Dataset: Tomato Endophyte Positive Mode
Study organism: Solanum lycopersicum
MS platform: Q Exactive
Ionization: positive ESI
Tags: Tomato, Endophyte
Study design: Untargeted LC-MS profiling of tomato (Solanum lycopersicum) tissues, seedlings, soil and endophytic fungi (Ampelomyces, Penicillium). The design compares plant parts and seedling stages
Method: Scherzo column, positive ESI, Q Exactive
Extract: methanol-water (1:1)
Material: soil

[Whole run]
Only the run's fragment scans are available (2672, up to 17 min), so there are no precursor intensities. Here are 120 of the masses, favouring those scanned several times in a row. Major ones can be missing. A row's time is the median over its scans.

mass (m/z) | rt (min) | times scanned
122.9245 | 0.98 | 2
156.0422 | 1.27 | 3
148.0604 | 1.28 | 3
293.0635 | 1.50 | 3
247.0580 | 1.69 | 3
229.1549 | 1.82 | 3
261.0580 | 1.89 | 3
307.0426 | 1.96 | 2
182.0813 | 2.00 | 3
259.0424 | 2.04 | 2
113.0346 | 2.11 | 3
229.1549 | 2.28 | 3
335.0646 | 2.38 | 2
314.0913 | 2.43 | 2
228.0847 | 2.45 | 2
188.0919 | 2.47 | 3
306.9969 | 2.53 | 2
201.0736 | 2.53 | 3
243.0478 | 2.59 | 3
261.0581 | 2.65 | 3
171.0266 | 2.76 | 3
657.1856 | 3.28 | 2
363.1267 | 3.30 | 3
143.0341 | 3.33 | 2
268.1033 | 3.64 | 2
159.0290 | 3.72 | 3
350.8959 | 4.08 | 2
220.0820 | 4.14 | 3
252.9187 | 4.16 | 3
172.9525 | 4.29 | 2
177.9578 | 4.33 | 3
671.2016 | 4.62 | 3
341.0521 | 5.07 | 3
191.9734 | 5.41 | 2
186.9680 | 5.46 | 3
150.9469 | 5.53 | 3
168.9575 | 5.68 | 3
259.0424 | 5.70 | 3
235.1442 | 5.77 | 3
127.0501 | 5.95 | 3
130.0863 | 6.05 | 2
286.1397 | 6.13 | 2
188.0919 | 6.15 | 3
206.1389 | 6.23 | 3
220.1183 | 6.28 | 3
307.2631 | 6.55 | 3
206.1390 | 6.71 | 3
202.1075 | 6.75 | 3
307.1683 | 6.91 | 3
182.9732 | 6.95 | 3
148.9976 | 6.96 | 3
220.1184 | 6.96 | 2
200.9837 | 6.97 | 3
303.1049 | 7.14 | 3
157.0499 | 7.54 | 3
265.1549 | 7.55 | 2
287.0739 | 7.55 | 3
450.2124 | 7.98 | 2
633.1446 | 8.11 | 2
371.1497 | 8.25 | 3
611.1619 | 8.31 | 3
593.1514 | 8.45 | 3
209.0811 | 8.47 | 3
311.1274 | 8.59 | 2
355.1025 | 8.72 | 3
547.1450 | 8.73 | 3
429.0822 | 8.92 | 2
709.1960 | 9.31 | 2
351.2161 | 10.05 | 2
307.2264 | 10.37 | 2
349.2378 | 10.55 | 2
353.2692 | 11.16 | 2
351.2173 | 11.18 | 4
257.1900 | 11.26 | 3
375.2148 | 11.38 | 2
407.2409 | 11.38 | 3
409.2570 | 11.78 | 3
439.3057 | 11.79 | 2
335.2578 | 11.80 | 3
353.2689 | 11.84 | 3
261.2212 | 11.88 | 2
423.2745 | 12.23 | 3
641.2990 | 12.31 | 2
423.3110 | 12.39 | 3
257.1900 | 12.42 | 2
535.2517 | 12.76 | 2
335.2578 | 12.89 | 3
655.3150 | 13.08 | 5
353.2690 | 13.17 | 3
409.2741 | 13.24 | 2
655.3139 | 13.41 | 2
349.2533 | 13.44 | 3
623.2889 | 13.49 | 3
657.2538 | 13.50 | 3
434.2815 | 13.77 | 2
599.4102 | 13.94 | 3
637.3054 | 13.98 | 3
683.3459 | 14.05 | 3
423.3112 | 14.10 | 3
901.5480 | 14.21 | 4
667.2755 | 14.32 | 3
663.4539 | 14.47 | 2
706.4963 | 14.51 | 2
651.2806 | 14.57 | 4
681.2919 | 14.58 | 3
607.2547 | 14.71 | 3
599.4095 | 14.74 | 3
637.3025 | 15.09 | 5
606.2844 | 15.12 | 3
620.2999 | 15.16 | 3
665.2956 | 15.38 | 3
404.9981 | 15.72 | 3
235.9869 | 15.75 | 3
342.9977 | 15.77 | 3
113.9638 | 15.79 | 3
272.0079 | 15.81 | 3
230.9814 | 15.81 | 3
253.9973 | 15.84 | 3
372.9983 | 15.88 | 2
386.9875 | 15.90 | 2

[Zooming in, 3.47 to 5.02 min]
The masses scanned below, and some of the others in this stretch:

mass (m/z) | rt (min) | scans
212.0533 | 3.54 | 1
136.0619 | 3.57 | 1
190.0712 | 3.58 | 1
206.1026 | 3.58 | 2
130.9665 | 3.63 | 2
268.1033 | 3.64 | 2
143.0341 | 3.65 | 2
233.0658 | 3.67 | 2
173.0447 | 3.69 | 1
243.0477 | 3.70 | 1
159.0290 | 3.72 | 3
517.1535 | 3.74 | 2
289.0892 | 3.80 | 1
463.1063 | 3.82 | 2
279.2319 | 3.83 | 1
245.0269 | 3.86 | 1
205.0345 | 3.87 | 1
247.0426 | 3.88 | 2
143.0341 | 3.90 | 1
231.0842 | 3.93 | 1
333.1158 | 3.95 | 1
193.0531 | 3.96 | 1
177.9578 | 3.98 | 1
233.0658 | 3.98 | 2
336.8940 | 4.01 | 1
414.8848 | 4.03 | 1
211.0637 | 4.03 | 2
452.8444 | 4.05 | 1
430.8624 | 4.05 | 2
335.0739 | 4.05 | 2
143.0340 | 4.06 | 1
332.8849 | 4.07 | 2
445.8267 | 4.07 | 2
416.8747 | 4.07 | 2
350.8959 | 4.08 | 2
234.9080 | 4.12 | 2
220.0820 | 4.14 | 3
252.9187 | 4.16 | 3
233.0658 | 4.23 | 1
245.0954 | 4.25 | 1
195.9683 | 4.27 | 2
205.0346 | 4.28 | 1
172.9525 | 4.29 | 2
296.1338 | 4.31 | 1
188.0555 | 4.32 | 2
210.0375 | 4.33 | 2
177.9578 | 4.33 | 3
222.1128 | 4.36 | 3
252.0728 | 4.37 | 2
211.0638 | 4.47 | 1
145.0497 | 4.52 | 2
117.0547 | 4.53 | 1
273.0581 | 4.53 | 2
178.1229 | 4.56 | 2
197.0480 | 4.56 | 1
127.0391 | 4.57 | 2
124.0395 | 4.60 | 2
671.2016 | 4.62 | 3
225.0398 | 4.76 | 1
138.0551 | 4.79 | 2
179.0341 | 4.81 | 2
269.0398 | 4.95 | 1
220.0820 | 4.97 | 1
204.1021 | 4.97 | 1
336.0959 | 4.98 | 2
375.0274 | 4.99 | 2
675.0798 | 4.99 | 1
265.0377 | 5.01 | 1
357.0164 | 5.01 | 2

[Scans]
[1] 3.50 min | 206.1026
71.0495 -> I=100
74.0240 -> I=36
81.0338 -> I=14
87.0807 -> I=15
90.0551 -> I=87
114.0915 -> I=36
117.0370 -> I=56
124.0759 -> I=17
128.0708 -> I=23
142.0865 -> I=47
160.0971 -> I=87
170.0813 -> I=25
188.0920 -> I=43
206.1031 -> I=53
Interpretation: C8H16NO5+; most likely C8H15NO5 as [M+H]+. No structure assigned.
Assigned peaks: 71.0495: C4H7O+ loss of C4H9NO4; 74.0240: C2H4NO2+ loss of C6H12O3; 81.0338: C5H5O+; 87.0807: C5H11O+ loss of C3H5NO4; 90.0551: C3H8NO2+ loss of C5H8O3; 114.0915: C6H12NO+ loss of C2H4O4; 124.0759: C7H10NO+; 128.0708: C6H10NO2+ loss of C2H6O3; 142.0865: C7H12NO2+ loss of CH2O2 + H2O; 160.0971: C7H14NO3+ loss of CH2O2; 170.0813: C8H12NO3+ loss of 2 H2O; 188.0920: C8H14NO4+ loss of H2O; 206.1031: C8H16NO5+ (precursor)
Possible structures for C8H15NO5 [M+H]+ (probability): 3-[(2,3-dihydroxy-3-methylbutanoyl)amino]propanoic acid, CC(C)(O)C(O)C(=O)NCCC(=O)O (8%); 2-[(2,3-dihydroxy-3-methylbutanoyl)amino]propanoic acid, CC(NC(=O)C(O)C(C)(C)O)C(=O)O (3%); none of these (89%)

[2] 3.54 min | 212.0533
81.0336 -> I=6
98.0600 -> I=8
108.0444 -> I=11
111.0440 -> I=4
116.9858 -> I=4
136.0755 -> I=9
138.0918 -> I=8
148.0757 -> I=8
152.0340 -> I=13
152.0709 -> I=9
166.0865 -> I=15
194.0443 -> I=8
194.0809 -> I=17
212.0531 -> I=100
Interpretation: Composition C7H11NNaO5+; not identified further. This ion alone may not settle the call.

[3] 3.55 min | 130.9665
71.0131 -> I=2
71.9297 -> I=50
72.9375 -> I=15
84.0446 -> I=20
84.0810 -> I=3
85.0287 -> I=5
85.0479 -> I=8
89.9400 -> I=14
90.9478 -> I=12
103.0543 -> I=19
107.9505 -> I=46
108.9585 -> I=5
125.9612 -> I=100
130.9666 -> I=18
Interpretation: Likely inorganic or metal-containing ion.

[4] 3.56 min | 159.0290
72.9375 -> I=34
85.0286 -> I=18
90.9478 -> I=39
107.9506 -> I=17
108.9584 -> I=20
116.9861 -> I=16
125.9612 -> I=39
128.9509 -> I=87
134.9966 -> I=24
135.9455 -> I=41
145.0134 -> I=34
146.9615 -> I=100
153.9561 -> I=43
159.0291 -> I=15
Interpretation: Ion formula probably C6H7O5+. Much of the strong signal is not assigned to this ion.

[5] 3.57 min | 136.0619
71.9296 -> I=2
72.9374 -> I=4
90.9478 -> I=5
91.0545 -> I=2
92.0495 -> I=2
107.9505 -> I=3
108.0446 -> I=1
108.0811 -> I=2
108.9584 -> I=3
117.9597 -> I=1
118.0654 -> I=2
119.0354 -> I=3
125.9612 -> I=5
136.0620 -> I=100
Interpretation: Ion formula probably C5H6N5+.

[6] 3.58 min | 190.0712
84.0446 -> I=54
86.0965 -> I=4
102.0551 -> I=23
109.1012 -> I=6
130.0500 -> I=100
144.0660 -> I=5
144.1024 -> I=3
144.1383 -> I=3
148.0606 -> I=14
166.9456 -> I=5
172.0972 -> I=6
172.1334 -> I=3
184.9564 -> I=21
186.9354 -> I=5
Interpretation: [M+H]+ of C7H11NO5; best candidate, uncertain: N-acetyl-dl-glutamic acid, CC(=O)NC(CCC(=O)O)C(=O)O. Likely class: Carboxylic acids and derivatives.
Assigned peaks: 84.0446: C4H6NO+ loss of C3H6O4; 102.0551: C4H8NO2+ loss of C3H4O3; 130.0500: C5H8NO3+ loss of C2H4O2; 144.0660: C6H10NO3+ loss of CH2O2; 148.0606: C5H10NO4+ loss of C2H2O
Possible structures for C7H11NO5 [M+H]+ (probability): N-acetyl-dl-glutamic acid, CC(=O)NC(CCC(=O)O)C(=O)O (65%); none of these (35%)

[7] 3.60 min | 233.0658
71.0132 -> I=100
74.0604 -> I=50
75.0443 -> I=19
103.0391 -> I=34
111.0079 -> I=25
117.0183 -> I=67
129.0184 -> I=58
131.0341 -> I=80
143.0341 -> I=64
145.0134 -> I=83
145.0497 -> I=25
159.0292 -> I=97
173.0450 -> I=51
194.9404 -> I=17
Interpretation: Precursor loses C2H4O2 to 173.0450, C6H10O5 to 71.0132. Low-mass fragments fit 111.0079 C5H3O3+, 103.0391 C4H7O3+, 75.0443 C3H7O2+, 74.0604 C3H8NO+, 71.0132 C3H3O2+. No confident formula. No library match.

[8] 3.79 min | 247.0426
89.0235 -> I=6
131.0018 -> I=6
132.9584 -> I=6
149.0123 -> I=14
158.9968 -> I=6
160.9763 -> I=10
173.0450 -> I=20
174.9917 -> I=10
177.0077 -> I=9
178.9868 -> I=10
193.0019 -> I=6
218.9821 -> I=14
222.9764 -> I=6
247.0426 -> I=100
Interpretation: Low-mass fragments fit 89.0235 C3H5O3+. No confident formula. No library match.

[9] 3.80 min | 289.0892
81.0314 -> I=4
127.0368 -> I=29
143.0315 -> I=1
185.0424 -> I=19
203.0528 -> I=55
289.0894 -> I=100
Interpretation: C10H18NaO8+; most likely C10H18O8 as [M+Na]+. No structure assigned. Likely class: Organooxygen compounds.
Assigned peaks: 81.0314: C3H6NaO+; 127.0368: C4H8NaO3+ loss of C6H10O5; 185.0424: C6H10NaO5+ loss of C4H8O3; 203.0528: C6H12NaO6+ loss of C4H6O2; 289.0894: C10H18NaO8+ (precursor)
Possible structures for C10H18O8 [M+Na]+ (probability): CC(C)(OC1OC(CO)C(O)C(O)C1O)C(=O)O (46%); CC(C)(O)C(=O)OC1OC(CO)C(O)C(O)C1O (in silico) (4%); none of these (50%)

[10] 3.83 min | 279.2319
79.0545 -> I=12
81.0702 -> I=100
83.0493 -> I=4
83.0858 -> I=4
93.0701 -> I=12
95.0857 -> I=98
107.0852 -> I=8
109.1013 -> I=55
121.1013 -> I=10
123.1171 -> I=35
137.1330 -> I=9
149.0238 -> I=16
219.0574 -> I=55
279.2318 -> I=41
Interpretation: Composition C18H31O2+; not identified further. Likely class: Fatty Acyls.
Assigned peaks: 79.0545: C6H7+; 81.0702: C6H9+ loss of C12H22O2; 83.0858: C6H11+ loss of C12H20O2; 93.0701: C7H9+ loss of C11H22O2; 95.0857: C7H11+ loss of C11H20O2; 107.0852: C8H11+ loss of C10H20O2; 109.1013: C8H13+ loss of C10H18O2; 121.1013: C9H13+ loss of C9H18O2; 123.1171: C9H15+ loss of C9H16O2; 137.1330: C10H17+ loss of C8H14O2; 279.2318: C18H31O2+ (precursor)

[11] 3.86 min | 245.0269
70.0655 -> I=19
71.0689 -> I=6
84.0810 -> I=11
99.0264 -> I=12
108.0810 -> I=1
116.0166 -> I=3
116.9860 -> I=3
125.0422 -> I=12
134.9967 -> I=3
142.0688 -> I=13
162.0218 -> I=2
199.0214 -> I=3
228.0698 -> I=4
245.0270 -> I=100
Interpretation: Precursor loses CH2O2 to 199.0214. No confident formula. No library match.

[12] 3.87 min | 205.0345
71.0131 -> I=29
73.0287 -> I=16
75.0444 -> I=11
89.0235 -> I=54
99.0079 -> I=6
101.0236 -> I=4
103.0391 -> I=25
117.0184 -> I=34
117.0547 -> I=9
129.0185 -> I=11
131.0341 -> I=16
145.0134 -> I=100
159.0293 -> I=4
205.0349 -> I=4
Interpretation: Ion formula probably C7H9O7+.
Assigned peaks: 71.0131: C3H3O2+ loss of C4H6O5; 73.0287: C3H5O2+ loss of C4H4O5; 75.0444: C3H7O2+ loss of C4H2O5; 89.0235: C3H5O3+ loss of C4H4O4; 99.0079: C4H3O3+ loss of C3H6O4; 101.0236: C4H5O3+ loss of C3H4O4; 103.0391: C4H7O3+ loss of C3H2O4; 117.0184: C4H5O4+ loss of C3H4O3; 117.0547: C5H9O3+ loss of C2O4; 129.0185: C5H5O4+ loss of C2H4O3; 131.0341: C5H7O4+ loss of C2H2O3; 145.0134: C5H5O5+ loss of C2H4O2; 159.0293: C6H7O5+ loss of CH2O2; 205.0349: C7H9O7+ (precursor)

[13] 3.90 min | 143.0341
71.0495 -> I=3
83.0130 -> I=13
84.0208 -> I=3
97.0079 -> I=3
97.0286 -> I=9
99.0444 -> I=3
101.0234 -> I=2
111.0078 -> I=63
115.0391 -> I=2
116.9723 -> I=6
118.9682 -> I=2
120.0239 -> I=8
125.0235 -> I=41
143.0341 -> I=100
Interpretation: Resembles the [M+H]+ spectrum of 3,4-Dihydroxymandelic acid (O=C(O)C(O)c1ccc(O)c(O)c1, m/z 185.0444); the precursor differs by -C2H2O. That gives C6H6O4 ([M+H]+). The link is tentative.
Assigned peaks: 83.0130: C4H3O2+ loss of C2H4O2; 101.0234: C4H5O3+ loss of C2H2O; 111.0078: C5H3O3+ loss of CH4O; 115.0391: C5H7O3+ loss of CO; 125.0235: C6H5O3+ loss of H2O; 143.0341: C6H7O4+ (precursor)

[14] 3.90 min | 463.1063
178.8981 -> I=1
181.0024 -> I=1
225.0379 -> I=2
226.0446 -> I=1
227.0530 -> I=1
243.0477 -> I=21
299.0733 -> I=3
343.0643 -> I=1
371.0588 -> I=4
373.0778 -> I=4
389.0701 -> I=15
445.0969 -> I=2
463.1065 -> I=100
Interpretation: Ion formula probably C16H24NaO14+.
Assigned peaks: 225.0379: C8H10NaO6+; 227.0530: C8H12NaO6+; 243.0477: C8H12NaO7+; 299.0733: C11H16NaO8+ loss of C5H8O6; 371.0588: C13H16NaO11+ loss of C3H8O3; 373.0778: C15H17O11+; 445.0969: C16H22NaO13+ loss of H2O; 463.1065: C16H24NaO14+ (precursor)

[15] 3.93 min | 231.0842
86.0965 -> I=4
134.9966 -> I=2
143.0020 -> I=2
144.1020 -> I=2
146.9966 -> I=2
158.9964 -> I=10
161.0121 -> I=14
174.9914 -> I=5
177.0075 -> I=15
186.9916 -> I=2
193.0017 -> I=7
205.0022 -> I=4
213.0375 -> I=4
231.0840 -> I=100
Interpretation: No confident formula. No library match.

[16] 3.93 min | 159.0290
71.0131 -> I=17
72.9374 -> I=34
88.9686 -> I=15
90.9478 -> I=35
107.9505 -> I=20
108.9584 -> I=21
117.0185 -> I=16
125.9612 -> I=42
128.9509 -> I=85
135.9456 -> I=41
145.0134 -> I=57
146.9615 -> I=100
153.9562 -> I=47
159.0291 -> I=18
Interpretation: Ion formula probably C6H7O5+. Much of the strong signal is not assigned to this ion.

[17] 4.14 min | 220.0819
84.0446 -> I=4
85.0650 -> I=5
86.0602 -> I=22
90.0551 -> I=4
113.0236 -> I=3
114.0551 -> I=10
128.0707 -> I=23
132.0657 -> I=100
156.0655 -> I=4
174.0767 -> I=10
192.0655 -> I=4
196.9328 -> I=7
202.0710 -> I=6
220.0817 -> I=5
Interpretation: Likely 2-(1-carboxyethylamino)pentanedioic acid, CC(NC(CCC(=O)O)C(=O)O)C(=O)O (C8H13NO6, [M+H]+). Likely class: Carboxylic acids and derivatives.
Assigned peaks: 85.0650: C5H9O+ loss of C3H5NO5; 86.0602: C4H8NO+ loss of C4H6O5; 114.0551: C5H8NO2+ loss of C3H6O4; 128.0707: C6H10NO2+ loss of C2H4O4; 132.0657: C5H10NO3+ loss of C3H4O3; 174.0767: C7H12NO4+ loss of CH2O2; 202.0710: C8H12NO5+ loss of H2O; 220.0817: C8H14NO6+ (precursor)
Possible structures for C8H13NO6 [M+H]+ (probability): 2-(1-carboxyethylamino)pentanedioic acid, CC(NC(CCC(=O)O)C(=O)O)C(=O)O (76%); 2-(1-carboxypropan-2-ylamino)butanedioic acid, CC(CC(=O)O)NC(CC(=O)O)C(=O)O (4%); none of these (20%)

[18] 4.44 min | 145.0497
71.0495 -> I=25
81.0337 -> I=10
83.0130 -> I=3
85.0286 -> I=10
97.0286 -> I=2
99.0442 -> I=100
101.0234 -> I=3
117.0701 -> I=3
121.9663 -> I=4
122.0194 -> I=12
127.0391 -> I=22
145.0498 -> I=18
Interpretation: Composition C6H9O4+; not identified further.
Assigned peaks: 71.0495: C4H7O+ loss of C2H2O3; 81.0337: C5H5O+ loss of CH2O2 + H2O; 85.0286: C4H5O2+ loss of C2H4O2; 99.0442: C5H7O2+ loss of CH2O2; 127.0391: C6H7O3+ loss of H2O; 145.0498: C6H9O4+ (precursor)

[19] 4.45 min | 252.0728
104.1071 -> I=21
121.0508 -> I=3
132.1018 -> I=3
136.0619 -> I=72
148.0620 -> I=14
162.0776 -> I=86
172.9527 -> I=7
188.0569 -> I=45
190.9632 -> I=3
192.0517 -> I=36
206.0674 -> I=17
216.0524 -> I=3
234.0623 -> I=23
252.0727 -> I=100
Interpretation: [M+H]+ of C9H9N5O4; best candidate, uncertain: 2-(9H-purin-6-ylamino)butanedioic acid, O=C(O)CC(Nc1ncnc2[nH]cnc12)C(=O)O. Likely class: Carboxylic acids and derivatives.
Assigned peaks: 136.0619: C5H6N5+ loss of C4H4O4; 148.0620: C6H6N5+ loss of C3H4O4; 162.0776: C7H8N5+ loss of C2H2O4; 188.0569: C8H6N5O+ loss of CH2O2 + H2O; 192.0517: C7H6N5O2+ loss of C2H4O2; 206.0674: C8H8N5O2+ loss of CH2O2; 234.0623: C9H8N5O3+ loss of H2O; 252.0727: C9H10N5O4+ (precursor)
Possible structures for C9H9N5O4 [M+H]+ (probability): 2-(9H-purin-6-ylamino)butanedioic acid, O=C(O)CC(Nc1ncnc2[nH]cnc12)C(=O)O (59%); none of these (41%)

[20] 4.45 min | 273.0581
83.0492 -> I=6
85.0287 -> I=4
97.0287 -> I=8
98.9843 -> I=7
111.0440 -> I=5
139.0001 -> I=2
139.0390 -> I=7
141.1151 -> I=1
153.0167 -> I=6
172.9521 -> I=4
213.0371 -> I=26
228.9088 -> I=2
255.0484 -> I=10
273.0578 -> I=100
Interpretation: C9H14NaO8+; most likely C9H14O8 as [M+Na]+. No structure assigned.
Assigned peaks: 83.0492: C5H7O+ loss of C4H7NaO7; 85.0287: C4H5O2+ loss of C5H9NaO6; 97.0287: C5H5O2+ loss of C4H9NaO6; 111.0440: C6H7O2+ loss of C3H7NaO6; 139.0001: C4H4NaO4+ loss of C5H10O4; 139.0390: C7H7O3+; 153.0167: C5H6NaO4+ loss of C4H8O4; 213.0371: C7H10NaO6+ loss of C2H4O2; 255.0484: C9H12NaO7+ loss of H2O; 273.0578: C9H14NaO8+ (precursor)

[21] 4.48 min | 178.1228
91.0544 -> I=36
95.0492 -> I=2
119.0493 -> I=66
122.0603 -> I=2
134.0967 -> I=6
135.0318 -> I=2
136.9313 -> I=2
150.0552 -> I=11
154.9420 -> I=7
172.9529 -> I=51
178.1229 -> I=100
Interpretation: Composition C11H16NO+; not identified further.
Assigned peaks: 91.0544: C7H7+ loss of C4H9NO; 119.0493: C8H7O+ loss of C3H9N; 134.0967: C9H12N+ loss of C2H4O; 178.1229: C11H16NO+ (precursor)
Possible structures for C11H16NO [M]+ (probability): (2-formylphenyl)methyl-trimethylazanium, C[N+](C)(C)Cc1ccccc1C=O (25%); [(E)-2-(4-hydroxyphenyl)ethenyl]-trimethylazanium, C[N+](C)(C)C=Cc1ccc(O)cc1 (6%); trimethyl(phenacyl)azanium, C[N+](C)(C)CC(=O)c1ccccc1 (5%); trimethyl-(4-methylbenzoyl)azanium, Cc1ccc(C(=O)[N+](C)(C)C)cc1 (4%); none of these (60%)

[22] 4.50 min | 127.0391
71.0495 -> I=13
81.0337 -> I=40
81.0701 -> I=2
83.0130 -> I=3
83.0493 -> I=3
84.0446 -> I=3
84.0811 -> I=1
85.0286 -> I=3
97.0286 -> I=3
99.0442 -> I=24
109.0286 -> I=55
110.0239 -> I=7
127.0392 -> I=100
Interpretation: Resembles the [M+H]+ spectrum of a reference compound (Cc1cc(O)c(C)o1, m/z 113.0597); the precursor differs by +O -H2. Likely C6H6O3, observed as [M+H]+. Suggests CH2 oxidized to a carbonyl. The formula is firmer than the structure.
Assigned peaks: 71.0495: C4H7O+ loss of C2O2; 81.0337: C5H5O+ loss of CH2O2; 83.0130: C4H3O2+ loss of C2H4O; 85.0286: C4H5O2+ loss of C2H2O; 99.0442: C5H7O2+ loss of CO; 109.0286: C6H5O2+ loss of H2O; 127.0392: C6H7O3+ (precursor)

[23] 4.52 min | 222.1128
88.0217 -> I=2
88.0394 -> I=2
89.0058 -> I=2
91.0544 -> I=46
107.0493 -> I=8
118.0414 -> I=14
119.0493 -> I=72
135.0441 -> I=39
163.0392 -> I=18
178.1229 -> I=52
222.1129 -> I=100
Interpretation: Composition C12H16NO3+; not identified further.
Assigned peaks: 91.0544: C7H7+ loss of C5H9NO3; 107.0493: C7H7O+ loss of C5H9NO2; 118.0414: C8H6O+•; 119.0493: C8H7O+ loss of C4H9NO2; 135.0441: C8H7O2+ loss of C4H9NO; 163.0392: C9H7O3+ loss of C3H9N; 178.1229: C11H16NO+ loss of CO2; 222.1129: C12H16NO3+ (precursor)

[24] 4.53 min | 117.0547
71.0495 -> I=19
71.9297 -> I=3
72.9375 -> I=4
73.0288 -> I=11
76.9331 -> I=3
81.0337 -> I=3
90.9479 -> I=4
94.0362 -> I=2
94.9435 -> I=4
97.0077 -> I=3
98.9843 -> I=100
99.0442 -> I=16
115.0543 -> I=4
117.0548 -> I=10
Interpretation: Composition C5H9O3+; not identified further. Much of the strong signal is not assigned to this ion.

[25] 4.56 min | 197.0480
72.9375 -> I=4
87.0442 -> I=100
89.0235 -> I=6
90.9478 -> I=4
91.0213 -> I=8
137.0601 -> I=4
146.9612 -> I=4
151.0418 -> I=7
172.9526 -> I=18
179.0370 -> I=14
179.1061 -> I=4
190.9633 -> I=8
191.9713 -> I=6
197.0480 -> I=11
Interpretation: Ion formula probably C6H13O5S+.
Assigned peaks: 87.0442: C4H7O2+ loss of C2H6O3S; 89.0235: C3H5O3+ loss of C3H8O2S; 91.0213: C3H7OS+ loss of C3H6O4; 151.0418: C5H11O3S+ loss of CH2O2; 179.0370: C6H11O4S+ loss of H2O; 197.0480: C6H13O5S+ (precursor)

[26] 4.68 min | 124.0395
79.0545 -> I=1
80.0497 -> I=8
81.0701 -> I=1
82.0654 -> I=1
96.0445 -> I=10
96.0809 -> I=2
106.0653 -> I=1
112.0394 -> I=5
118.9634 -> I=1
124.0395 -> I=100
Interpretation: C6H6NO2+; most likely C6H5NO2 as [M+H]+. No structure assigned.
Assigned peaks: 80.0497: C5H6N+ loss of CO2; 96.0445: C5H6NO+ loss of CO; 124.0395: C6H6NO2+ (precursor)

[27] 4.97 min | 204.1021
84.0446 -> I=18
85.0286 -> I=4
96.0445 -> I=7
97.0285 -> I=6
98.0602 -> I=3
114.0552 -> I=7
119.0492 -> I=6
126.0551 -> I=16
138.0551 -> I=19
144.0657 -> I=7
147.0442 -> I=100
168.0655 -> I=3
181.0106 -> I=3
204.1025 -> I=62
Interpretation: [M+H]+ of C12H13NO2; best candidate, uncertain: N-cyclopropyl-3-(4-hydroxyphenyl)prop-2-enamide, O=C(C=Cc1ccc(O)cc1)NC1CC1.
Assigned peaks: 84.0446: C4H6NO+ loss of C8H8O; 85.0286: C4H5O2+ loss of C8H9N; 96.0445: C5H6NO+ loss of C7H8O; 97.0285: C5H5O2+ loss of C7H9N; 114.0552: C5H8NO2+ loss of C7H6; 119.0492: C8H7O+ loss of C4H7NO; 126.0551: C6H8NO2+ loss of C6H6; 138.0551: C7H8NO2+ loss of C5H6; 147.0442: C9H7O2+ loss of C3H7N; 204.1025: C12H14NO2+ (precursor)
Possible structures (probability): N-cyclopropyl-3-(4-hydroxyphenyl)prop-2-enamide, O=C(C=Cc1ccc(O)cc1)NC1CC1 as [M+H]+ (53%); 3-(4-hydroxyphenyl)-N-[(2R)-2-hydroxypropyl]prop-2-enamide, CC(O)CNC(=O)C=Cc1ccc(O)cc1 as [M+H-H2O]+ (8%); none of these (39%)

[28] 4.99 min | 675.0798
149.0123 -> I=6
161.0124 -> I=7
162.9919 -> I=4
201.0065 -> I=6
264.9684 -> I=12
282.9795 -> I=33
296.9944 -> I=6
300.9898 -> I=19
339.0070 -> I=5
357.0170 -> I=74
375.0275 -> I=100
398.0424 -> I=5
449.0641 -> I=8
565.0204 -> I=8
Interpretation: Ranked ion formulas (unconfirmed): C16H29N4O21P2+, score 0.19. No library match.

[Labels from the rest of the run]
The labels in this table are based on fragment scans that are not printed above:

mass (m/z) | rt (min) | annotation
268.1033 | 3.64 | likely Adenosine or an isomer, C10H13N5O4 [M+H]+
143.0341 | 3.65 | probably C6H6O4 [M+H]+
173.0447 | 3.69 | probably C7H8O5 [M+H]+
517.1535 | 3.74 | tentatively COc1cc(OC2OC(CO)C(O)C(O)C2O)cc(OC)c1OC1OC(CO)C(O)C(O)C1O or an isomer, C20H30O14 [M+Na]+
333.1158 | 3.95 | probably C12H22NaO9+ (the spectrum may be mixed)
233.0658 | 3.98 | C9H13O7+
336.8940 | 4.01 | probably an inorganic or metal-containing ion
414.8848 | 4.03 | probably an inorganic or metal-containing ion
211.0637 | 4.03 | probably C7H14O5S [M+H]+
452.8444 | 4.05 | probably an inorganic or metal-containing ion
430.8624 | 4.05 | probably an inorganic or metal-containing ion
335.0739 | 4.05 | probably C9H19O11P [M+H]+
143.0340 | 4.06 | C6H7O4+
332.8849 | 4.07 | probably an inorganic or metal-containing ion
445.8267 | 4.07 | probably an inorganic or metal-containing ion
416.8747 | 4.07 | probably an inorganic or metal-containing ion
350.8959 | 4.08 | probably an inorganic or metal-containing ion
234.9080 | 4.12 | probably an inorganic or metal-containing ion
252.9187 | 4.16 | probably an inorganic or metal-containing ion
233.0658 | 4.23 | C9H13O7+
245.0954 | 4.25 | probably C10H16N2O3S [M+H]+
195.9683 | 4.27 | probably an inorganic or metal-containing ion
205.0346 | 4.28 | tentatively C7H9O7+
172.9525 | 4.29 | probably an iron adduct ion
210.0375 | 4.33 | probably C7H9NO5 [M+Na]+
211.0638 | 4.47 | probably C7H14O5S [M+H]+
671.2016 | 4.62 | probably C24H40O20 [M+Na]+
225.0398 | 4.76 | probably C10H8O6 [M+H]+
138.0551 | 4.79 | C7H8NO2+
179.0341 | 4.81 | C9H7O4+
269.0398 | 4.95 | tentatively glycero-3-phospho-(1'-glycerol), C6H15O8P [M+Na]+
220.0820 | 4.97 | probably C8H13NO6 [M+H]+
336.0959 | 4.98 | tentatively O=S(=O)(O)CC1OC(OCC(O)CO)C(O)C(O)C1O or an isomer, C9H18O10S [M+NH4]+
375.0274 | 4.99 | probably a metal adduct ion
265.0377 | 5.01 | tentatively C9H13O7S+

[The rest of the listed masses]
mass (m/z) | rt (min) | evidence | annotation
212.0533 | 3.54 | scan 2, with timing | probably [M+Na]+ of the molecule that gives 190.0712 (tentatively N-acetyl-dl-glutamic acid)
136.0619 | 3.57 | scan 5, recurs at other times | tentatively C5H6N5+ (perhaps background, or a peak's tail)
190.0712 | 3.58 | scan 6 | tentatively N-acetyl-dl-glutamic acid, C7H11NO5 [M+H]+
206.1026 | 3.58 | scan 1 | probably C8H15NO5 [M+H]+
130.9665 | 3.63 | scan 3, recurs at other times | probably an inorganic or metal-containing ion (perhaps background, or a peak's tail)
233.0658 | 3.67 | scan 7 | no label
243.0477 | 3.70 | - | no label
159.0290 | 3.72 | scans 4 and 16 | tentatively C6H7O5+ (the spectrum may be mixed)
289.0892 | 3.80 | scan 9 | probably C10H18O8 [M+Na]+
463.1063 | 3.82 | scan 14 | tentatively C16H24NaO14+
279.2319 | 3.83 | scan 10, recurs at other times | C18H31O2+ (perhaps background, or a peak's tail)
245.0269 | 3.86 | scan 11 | no label
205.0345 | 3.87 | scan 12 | tentatively C7H9O7+
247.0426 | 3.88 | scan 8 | no label
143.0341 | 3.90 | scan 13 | probably C6H6O4 [M+H]+
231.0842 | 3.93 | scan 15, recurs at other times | no label (perhaps background, or a peak's tail)
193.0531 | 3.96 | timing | probably [M+H-H2O]+ of the molecule that gives 211.0637 (C7H14O5S)
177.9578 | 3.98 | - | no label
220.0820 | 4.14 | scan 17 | likely 2-(1-carboxyethylamino)pentanedioic acid, C8H13NO6 [M+H]+
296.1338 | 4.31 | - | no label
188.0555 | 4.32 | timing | probably [M+H]+ of the molecule that gives 210.0375 (C7H9NO5)
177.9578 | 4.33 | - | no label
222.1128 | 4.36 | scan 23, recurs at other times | C12H16NO3+ (perhaps background, or a peak's tail)
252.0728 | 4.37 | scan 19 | tentatively 2-(9H-purin-6-ylamino)butanedioic acid, C9H9N5O4 [M+H]+
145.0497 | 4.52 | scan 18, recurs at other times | C6H9O4+ (perhaps background, or a peak's tail)
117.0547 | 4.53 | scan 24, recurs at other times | probably C5H9O3+ (the spectrum may be mixed) (perhaps background, or a peak's tail)
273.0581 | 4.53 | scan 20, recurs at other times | probably C9H14O8 [M+Na]+ (perhaps background, or a peak's tail)
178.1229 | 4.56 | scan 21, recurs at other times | C11H16NO+ (perhaps background, or a peak's tail)
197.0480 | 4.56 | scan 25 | tentatively C6H13O5S+
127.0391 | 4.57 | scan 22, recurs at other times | probably C6H6O3 [M+H]+ (perhaps background, or a peak's tail)
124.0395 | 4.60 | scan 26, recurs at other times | probably C6H5NO2 [M+H]+ (perhaps background, or a peak's tail)
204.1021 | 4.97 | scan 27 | tentatively N-cyclopropyl-3-(4-hydroxyphenyl)prop-2-enamide, C12H13NO2 [M+H]+
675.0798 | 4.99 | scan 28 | no label
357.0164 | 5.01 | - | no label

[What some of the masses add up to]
- At 3.58 min, 2 masses probably come from one molecule, tentatively N-acetyl-dl-glutamic acid (C7H11NO5): 190.0712 [M+H]+ and 212.0533 [M+Na]+.
- At 4.03 min, 2 masses probably come from one molecule, C7H14O5S: 211.0637 [M+H]+ and 193.0531 [M+H-H2O]+.
- At 4.33 min, 2 masses probably come from one molecule, C7H9NO5: 210.0375 [M+Na]+ and 188.0555 [M+H]+.